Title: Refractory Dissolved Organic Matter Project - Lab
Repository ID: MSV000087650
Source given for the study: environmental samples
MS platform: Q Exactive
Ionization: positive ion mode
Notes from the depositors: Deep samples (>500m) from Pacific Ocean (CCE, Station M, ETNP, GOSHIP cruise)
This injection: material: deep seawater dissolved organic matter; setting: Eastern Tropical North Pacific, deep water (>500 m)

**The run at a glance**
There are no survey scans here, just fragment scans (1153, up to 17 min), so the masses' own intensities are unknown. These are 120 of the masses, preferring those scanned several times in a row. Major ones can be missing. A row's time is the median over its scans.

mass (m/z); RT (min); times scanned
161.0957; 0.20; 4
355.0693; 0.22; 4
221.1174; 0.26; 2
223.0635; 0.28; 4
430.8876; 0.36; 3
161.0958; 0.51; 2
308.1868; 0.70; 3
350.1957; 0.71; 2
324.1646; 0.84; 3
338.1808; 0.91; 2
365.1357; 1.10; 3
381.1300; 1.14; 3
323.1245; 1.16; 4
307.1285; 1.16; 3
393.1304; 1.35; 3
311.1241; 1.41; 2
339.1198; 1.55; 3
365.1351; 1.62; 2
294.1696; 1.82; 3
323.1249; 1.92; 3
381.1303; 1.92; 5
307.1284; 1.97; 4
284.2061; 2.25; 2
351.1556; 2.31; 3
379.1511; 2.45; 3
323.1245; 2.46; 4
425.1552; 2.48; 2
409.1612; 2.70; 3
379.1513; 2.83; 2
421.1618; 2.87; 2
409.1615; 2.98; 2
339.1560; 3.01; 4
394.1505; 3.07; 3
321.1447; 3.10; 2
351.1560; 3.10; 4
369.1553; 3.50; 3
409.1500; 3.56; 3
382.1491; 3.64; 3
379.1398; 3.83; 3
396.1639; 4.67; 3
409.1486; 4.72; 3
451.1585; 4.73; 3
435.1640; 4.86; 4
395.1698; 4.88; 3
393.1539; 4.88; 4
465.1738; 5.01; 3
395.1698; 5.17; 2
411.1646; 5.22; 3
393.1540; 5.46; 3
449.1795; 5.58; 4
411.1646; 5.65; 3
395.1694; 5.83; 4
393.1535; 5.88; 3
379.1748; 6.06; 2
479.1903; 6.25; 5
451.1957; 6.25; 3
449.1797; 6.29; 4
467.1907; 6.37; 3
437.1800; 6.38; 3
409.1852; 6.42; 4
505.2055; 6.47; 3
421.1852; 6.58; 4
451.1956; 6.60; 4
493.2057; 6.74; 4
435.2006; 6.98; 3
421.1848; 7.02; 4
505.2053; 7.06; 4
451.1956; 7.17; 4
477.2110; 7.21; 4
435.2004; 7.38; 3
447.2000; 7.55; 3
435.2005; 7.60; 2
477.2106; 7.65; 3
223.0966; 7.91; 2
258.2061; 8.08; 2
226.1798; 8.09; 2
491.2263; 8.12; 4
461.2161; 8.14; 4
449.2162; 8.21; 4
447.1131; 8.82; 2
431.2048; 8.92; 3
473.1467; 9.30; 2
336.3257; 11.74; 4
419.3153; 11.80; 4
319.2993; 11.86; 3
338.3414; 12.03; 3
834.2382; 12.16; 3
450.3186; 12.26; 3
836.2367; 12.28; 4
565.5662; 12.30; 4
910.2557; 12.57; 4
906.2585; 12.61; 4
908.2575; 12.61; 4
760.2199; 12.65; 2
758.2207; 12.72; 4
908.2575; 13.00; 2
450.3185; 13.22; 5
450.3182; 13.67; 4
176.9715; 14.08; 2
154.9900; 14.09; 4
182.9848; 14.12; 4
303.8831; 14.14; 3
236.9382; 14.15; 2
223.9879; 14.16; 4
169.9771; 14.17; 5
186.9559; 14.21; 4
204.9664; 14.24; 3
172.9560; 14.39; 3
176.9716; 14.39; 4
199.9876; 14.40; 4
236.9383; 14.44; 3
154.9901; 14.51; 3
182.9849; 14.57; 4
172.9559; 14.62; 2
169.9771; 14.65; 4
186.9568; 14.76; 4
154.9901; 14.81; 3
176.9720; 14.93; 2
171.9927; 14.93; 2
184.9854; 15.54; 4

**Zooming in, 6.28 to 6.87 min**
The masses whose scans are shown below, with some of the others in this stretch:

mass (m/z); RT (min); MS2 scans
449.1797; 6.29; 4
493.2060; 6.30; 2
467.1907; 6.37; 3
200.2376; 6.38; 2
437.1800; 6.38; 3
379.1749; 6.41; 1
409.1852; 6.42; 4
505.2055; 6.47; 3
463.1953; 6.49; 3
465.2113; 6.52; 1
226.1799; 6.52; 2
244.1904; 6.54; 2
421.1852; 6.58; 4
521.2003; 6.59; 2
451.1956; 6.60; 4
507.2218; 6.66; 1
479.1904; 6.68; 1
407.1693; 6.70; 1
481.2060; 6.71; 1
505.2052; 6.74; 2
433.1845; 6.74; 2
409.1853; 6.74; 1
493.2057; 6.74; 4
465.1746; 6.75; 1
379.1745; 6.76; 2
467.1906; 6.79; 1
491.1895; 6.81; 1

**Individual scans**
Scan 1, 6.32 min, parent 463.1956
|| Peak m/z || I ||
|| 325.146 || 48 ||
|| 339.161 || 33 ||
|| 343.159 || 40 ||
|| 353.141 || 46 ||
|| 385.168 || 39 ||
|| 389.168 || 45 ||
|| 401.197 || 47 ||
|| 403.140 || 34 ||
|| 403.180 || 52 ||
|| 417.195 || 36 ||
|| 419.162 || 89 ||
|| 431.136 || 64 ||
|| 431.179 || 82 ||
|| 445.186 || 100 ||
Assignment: The ion is C24H31O9+. A better scan would help confirm this.

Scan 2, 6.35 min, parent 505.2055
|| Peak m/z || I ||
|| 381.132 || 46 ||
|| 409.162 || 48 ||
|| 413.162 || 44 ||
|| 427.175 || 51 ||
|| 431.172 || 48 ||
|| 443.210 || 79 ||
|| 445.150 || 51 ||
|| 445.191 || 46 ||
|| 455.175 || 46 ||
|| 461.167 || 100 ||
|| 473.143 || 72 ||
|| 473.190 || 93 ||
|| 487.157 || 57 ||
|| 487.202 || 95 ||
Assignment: Ion formula probably C26H33O10+. A better scan would help confirm this.

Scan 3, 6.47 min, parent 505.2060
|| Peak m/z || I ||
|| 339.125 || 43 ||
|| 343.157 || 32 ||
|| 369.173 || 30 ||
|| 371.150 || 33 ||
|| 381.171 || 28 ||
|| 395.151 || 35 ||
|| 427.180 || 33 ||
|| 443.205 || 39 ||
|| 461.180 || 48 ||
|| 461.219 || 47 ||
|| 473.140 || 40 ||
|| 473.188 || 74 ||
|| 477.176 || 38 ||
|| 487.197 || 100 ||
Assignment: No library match. No formula scored well.

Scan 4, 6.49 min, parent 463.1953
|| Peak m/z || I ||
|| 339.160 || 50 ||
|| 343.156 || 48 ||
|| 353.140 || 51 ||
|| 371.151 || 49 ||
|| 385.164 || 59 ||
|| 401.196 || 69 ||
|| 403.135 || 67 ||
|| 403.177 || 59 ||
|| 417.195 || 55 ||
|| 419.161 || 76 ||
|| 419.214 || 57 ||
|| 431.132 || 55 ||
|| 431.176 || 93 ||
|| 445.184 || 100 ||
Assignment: The ion is C24H31O9+. A better scan would help confirm this.

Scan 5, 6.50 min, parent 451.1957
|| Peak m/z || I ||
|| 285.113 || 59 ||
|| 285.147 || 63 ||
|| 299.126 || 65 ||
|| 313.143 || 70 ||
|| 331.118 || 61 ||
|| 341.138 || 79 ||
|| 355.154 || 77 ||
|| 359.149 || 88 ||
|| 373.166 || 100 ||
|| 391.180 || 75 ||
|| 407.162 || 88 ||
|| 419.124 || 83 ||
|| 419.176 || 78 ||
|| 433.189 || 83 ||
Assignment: Ion formula probably C23H31O9+. A better scan would help confirm this.

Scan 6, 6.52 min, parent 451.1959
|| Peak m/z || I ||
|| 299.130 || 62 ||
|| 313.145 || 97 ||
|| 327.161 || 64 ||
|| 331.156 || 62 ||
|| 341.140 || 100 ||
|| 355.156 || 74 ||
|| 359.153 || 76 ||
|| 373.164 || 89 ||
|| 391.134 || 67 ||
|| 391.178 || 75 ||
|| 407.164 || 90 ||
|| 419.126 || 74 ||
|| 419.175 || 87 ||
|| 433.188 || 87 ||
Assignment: Ion formula probably C23H31O9+. A better scan would help confirm this.

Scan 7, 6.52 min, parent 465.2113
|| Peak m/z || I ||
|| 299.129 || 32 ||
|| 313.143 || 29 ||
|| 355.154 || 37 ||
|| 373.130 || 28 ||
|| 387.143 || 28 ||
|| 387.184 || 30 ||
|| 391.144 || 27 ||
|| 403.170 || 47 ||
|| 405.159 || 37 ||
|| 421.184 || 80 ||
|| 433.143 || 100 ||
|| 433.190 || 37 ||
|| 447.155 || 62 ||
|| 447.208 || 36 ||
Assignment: Ion formula probably C24H33O9+. A better scan would help confirm this.

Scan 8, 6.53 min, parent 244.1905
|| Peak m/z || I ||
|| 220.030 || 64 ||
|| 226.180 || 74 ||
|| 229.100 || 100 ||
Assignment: The ion is C13H26NO3+. A better scan would help confirm this.

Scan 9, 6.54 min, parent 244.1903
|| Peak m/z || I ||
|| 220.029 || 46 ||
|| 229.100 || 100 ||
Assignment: The ion is C13H26NO3+. A better scan would help confirm this.

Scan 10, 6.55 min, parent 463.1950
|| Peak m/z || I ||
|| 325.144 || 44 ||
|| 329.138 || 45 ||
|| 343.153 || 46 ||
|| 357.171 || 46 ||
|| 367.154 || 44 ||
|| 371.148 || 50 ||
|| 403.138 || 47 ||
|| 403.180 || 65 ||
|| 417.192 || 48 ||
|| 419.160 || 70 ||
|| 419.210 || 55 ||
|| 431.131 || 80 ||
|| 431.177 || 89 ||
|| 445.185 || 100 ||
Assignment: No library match. No formula scored well. Precursor loses H2O to 445.185.

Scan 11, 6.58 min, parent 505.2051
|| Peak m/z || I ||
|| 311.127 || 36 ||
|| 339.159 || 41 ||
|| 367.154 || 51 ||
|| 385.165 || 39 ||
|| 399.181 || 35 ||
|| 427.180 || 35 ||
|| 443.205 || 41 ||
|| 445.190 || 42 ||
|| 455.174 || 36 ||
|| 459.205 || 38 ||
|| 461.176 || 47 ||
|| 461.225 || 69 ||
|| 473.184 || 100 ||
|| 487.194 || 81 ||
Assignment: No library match. No formula scored well. Precursor loses H2O to 487.194.

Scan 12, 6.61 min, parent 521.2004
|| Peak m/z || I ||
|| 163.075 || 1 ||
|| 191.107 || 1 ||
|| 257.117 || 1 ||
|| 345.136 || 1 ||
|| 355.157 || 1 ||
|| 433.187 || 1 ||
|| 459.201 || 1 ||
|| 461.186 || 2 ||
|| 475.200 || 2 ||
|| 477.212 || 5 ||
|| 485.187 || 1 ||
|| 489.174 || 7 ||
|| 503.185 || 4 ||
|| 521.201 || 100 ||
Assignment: Ion formula probably C26H33O11+.

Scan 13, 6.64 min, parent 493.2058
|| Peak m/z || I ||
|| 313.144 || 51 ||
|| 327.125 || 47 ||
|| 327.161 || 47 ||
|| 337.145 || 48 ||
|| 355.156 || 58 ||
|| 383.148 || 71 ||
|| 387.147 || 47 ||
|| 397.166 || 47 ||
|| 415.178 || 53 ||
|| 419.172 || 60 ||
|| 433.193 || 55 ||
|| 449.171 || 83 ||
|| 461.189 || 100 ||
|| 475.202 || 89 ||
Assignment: Ion formula probably C25H33O10+. A better scan would help confirm this.

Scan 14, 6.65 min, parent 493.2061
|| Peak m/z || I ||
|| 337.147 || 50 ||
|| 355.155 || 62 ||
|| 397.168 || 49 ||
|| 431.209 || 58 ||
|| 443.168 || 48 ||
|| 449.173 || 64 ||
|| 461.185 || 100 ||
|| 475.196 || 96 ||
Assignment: The ion is C25H33O10+. A better scan would help confirm this.

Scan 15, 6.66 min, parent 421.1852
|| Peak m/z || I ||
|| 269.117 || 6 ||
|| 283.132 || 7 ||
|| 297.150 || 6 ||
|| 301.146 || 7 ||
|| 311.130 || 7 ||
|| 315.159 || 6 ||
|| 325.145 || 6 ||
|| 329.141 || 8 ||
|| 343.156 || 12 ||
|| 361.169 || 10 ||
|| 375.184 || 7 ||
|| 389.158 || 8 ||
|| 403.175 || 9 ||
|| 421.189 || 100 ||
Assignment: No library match. No formula scored well. Precursor loses H2O to 403.175, CH4O to 389.158.

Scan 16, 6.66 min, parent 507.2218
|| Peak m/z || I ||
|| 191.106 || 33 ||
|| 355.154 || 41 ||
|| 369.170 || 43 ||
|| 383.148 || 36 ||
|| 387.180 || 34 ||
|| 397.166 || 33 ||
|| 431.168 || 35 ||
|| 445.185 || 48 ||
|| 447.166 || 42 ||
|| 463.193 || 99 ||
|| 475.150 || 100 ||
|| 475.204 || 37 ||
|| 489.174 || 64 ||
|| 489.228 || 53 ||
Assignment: Ion formula probably C26H35O10+.
Peaks:
463.193 = C24H31O9+ (C2H4O lost)
445.185 = C24H29O8+ (C2H6O2 lost)
431.168 = C23H27O8+ (C3H8O2 lost)
387.180 = C22H27O6+ (C4H8O4 lost)
355.154 = C21H23O5+ (C5H12O5 lost)
191.106 = C12H15O2+
Possible structures for C26H34O10 [M+H]+ (probability):
0.09 Dihydrodehydrodiconiferyl alcohol 9-O-, COc1cc(C2Oc3c(OC)cc(CCCO)cc3C2COC2OC(C)C(O)C(O)C2O)ccc1O
0.08 Icariside E4, COc1cc(C2Oc3c(OC)cc(CCCO)cc3C2CO)ccc1OC1OC(C)C(O)C(O)C1O
0.06 Aviculin, COc1cc(C2c3cc(O)c(OC)cc3CC(CO)C2COC2OC(C)C(O)C(O)C2O)ccc1O
0.77 other

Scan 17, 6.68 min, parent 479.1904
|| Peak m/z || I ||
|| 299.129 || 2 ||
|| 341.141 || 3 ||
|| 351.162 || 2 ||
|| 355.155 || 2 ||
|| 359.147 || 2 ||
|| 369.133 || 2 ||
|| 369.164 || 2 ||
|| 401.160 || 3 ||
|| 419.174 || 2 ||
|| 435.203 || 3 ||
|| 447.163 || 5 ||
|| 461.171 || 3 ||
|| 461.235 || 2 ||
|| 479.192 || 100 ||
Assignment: Ion formula probably C24H31O10+.

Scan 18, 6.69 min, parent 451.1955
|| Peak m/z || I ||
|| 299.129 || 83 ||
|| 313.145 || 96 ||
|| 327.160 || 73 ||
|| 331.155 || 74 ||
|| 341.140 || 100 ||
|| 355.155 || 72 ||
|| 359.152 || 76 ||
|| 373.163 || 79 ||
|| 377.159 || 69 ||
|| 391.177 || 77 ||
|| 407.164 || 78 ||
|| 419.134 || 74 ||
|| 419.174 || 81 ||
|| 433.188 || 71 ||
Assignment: Ion formula probably C23H31O9+. A better scan would help confirm this.

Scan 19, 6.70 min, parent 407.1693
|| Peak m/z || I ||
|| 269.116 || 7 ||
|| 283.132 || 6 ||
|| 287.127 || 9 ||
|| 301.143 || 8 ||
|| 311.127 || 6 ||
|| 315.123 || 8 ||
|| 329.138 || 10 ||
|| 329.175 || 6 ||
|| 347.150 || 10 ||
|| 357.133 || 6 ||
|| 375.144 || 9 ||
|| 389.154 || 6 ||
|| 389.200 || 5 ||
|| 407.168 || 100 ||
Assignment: C21H27O8+; most likely C21H26O8 as [M+H]+. No structure assigned.
Peaks:
407.168 = C21H27O8+ precursor
375.144 = C20H23O7+ (CH4O lost)
357.133 = C20H21O6+
329.138 = C19H21O5+ (C2H6O3 lost)
311.127 = C19H19O4+
301.143 = C18H21O4+ (C3H6O4 lost)
287.127 = C17H19O4+ (C4H8O4 lost)
283.132 = C18H19O3+ (C3H8O5 lost)
269.116 = C17H17O3+ (C4H10O5 lost)

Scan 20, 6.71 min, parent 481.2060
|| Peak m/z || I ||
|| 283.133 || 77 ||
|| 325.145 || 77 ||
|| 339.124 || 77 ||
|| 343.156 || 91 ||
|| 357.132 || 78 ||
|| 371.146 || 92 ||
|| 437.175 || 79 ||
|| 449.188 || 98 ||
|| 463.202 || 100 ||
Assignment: Ion formula probably C24H33O10+. This ion alone may not settle the call.

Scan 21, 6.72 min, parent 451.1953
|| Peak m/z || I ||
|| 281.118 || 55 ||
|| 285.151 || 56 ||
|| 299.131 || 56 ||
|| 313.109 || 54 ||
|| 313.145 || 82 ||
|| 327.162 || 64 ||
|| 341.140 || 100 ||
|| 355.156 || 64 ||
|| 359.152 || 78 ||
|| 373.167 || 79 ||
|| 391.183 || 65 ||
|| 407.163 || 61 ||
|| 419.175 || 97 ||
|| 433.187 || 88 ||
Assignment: Ion formula probably C23H31O9+. A better scan would help confirm this.

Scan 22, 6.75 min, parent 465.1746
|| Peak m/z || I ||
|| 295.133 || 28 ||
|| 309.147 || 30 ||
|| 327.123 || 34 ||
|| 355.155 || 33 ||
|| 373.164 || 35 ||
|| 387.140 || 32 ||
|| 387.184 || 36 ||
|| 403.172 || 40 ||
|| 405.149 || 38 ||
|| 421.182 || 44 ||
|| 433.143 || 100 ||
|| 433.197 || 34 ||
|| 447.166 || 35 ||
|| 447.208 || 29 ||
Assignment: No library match. No formula scored well.

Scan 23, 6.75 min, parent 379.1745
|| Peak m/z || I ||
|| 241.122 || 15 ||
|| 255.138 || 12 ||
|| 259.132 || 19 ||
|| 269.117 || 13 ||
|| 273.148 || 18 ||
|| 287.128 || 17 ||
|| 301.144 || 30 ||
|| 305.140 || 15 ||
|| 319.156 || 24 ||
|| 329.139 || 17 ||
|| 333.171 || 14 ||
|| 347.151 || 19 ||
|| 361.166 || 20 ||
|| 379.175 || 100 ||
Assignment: The ion is C20H27O7+. A better scan would help confirm this.

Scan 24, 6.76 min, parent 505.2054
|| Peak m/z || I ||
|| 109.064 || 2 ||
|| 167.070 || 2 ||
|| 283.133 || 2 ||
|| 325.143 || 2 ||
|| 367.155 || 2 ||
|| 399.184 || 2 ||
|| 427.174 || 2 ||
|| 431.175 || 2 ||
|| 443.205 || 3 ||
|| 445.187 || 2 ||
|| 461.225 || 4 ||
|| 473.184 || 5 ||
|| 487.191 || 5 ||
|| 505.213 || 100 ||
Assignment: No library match. No formula scored well. Precursor loses C6H12O6 to 325.143. Fragments with one fitting formula: 109.064 C7H9O+.

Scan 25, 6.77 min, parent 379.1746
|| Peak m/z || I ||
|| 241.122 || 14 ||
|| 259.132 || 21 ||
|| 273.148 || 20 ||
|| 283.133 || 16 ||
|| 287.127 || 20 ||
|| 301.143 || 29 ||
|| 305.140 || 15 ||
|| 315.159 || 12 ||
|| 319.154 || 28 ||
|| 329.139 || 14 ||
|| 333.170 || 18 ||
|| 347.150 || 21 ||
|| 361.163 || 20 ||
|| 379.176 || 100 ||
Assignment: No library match. Formula candidates: C21H23N4O3+, score 0.19. Precursor loses H2O to 361.163, CH2O2 + H2O to 315.159.

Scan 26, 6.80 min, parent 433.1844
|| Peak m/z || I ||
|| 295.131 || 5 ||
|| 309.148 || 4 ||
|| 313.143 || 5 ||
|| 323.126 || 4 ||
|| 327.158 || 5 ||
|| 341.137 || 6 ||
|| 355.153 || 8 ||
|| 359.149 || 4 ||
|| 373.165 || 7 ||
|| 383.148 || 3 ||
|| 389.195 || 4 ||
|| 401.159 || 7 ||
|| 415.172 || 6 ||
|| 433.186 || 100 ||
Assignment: Ion formula probably C23H29O8+.
Peaks:
433.186 = C23H29O8+ precursor
415.172 = C23H27O7+ (H2O lost)
401.159 = C22H25O7+ (CH4O lost)
389.195 = C22H29O6+ (CO2 lost)
383.148 = C22H23O6+
359.149 = C20H23O6+ (C3H6O2 lost)
355.153 = C21H23O5+ (C2H6O3 lost)
341.137 = C20H21O5+ (C3H8O3 lost)
327.158 = C20H23O4+ (C3H6O4 lost)
323.126 = C20H19O4+
313.143 = C19H21O4+ (C4H8O4 lost)
309.148 = C20H21O3+ (C3H8O5 lost)
295.131 = C19H19O3+ (C4H10O5 lost)

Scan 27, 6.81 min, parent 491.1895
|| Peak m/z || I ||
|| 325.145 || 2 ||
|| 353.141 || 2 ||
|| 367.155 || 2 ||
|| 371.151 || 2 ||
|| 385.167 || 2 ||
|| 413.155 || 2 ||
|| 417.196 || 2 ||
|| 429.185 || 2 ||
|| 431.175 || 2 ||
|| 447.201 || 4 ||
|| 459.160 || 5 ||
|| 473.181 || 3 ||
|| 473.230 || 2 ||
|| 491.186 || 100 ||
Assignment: Ion formula probably C23H32NaO10+. A better scan would help confirm this.

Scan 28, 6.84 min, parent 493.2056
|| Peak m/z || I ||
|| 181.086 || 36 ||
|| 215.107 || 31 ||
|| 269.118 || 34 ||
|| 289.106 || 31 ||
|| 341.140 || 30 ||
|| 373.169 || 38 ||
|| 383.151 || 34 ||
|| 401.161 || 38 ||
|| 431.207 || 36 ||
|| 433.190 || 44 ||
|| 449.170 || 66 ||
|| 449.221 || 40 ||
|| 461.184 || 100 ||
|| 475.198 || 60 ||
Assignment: Ion formula probably C25H33O10+. A better scan would help confirm this.

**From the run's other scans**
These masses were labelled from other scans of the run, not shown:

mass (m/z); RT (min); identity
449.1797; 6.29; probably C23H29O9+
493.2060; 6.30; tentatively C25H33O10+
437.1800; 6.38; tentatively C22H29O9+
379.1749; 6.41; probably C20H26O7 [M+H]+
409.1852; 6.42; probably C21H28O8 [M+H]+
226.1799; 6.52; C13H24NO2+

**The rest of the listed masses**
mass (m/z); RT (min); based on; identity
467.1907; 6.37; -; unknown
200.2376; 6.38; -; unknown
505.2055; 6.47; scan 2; tentatively C26H33O10+
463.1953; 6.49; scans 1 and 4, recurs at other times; probably C24H31O9+ (perhaps background, or a peak's tail)
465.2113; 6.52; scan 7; tentatively C24H33O9+
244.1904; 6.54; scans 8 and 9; probably C13H26NO3+
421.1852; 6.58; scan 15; unknown
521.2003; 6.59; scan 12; tentatively C26H33O11+
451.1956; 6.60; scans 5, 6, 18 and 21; tentatively C23H31O9+
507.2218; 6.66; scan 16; tentatively C26H35O10+
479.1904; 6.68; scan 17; tentatively C24H31O10+
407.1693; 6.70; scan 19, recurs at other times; probably C21H26O8 [M+H]+ (perhaps background, or a peak's tail)
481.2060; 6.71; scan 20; tentatively C24H33O10+
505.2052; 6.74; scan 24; unknown
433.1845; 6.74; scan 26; tentatively C23H29O8+
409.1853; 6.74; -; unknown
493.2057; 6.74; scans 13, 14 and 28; tentatively C25H33O10+
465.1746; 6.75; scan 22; unknown
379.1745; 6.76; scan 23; probably C20H27O7+
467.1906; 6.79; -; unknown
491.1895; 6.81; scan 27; tentatively C23H32NaO10+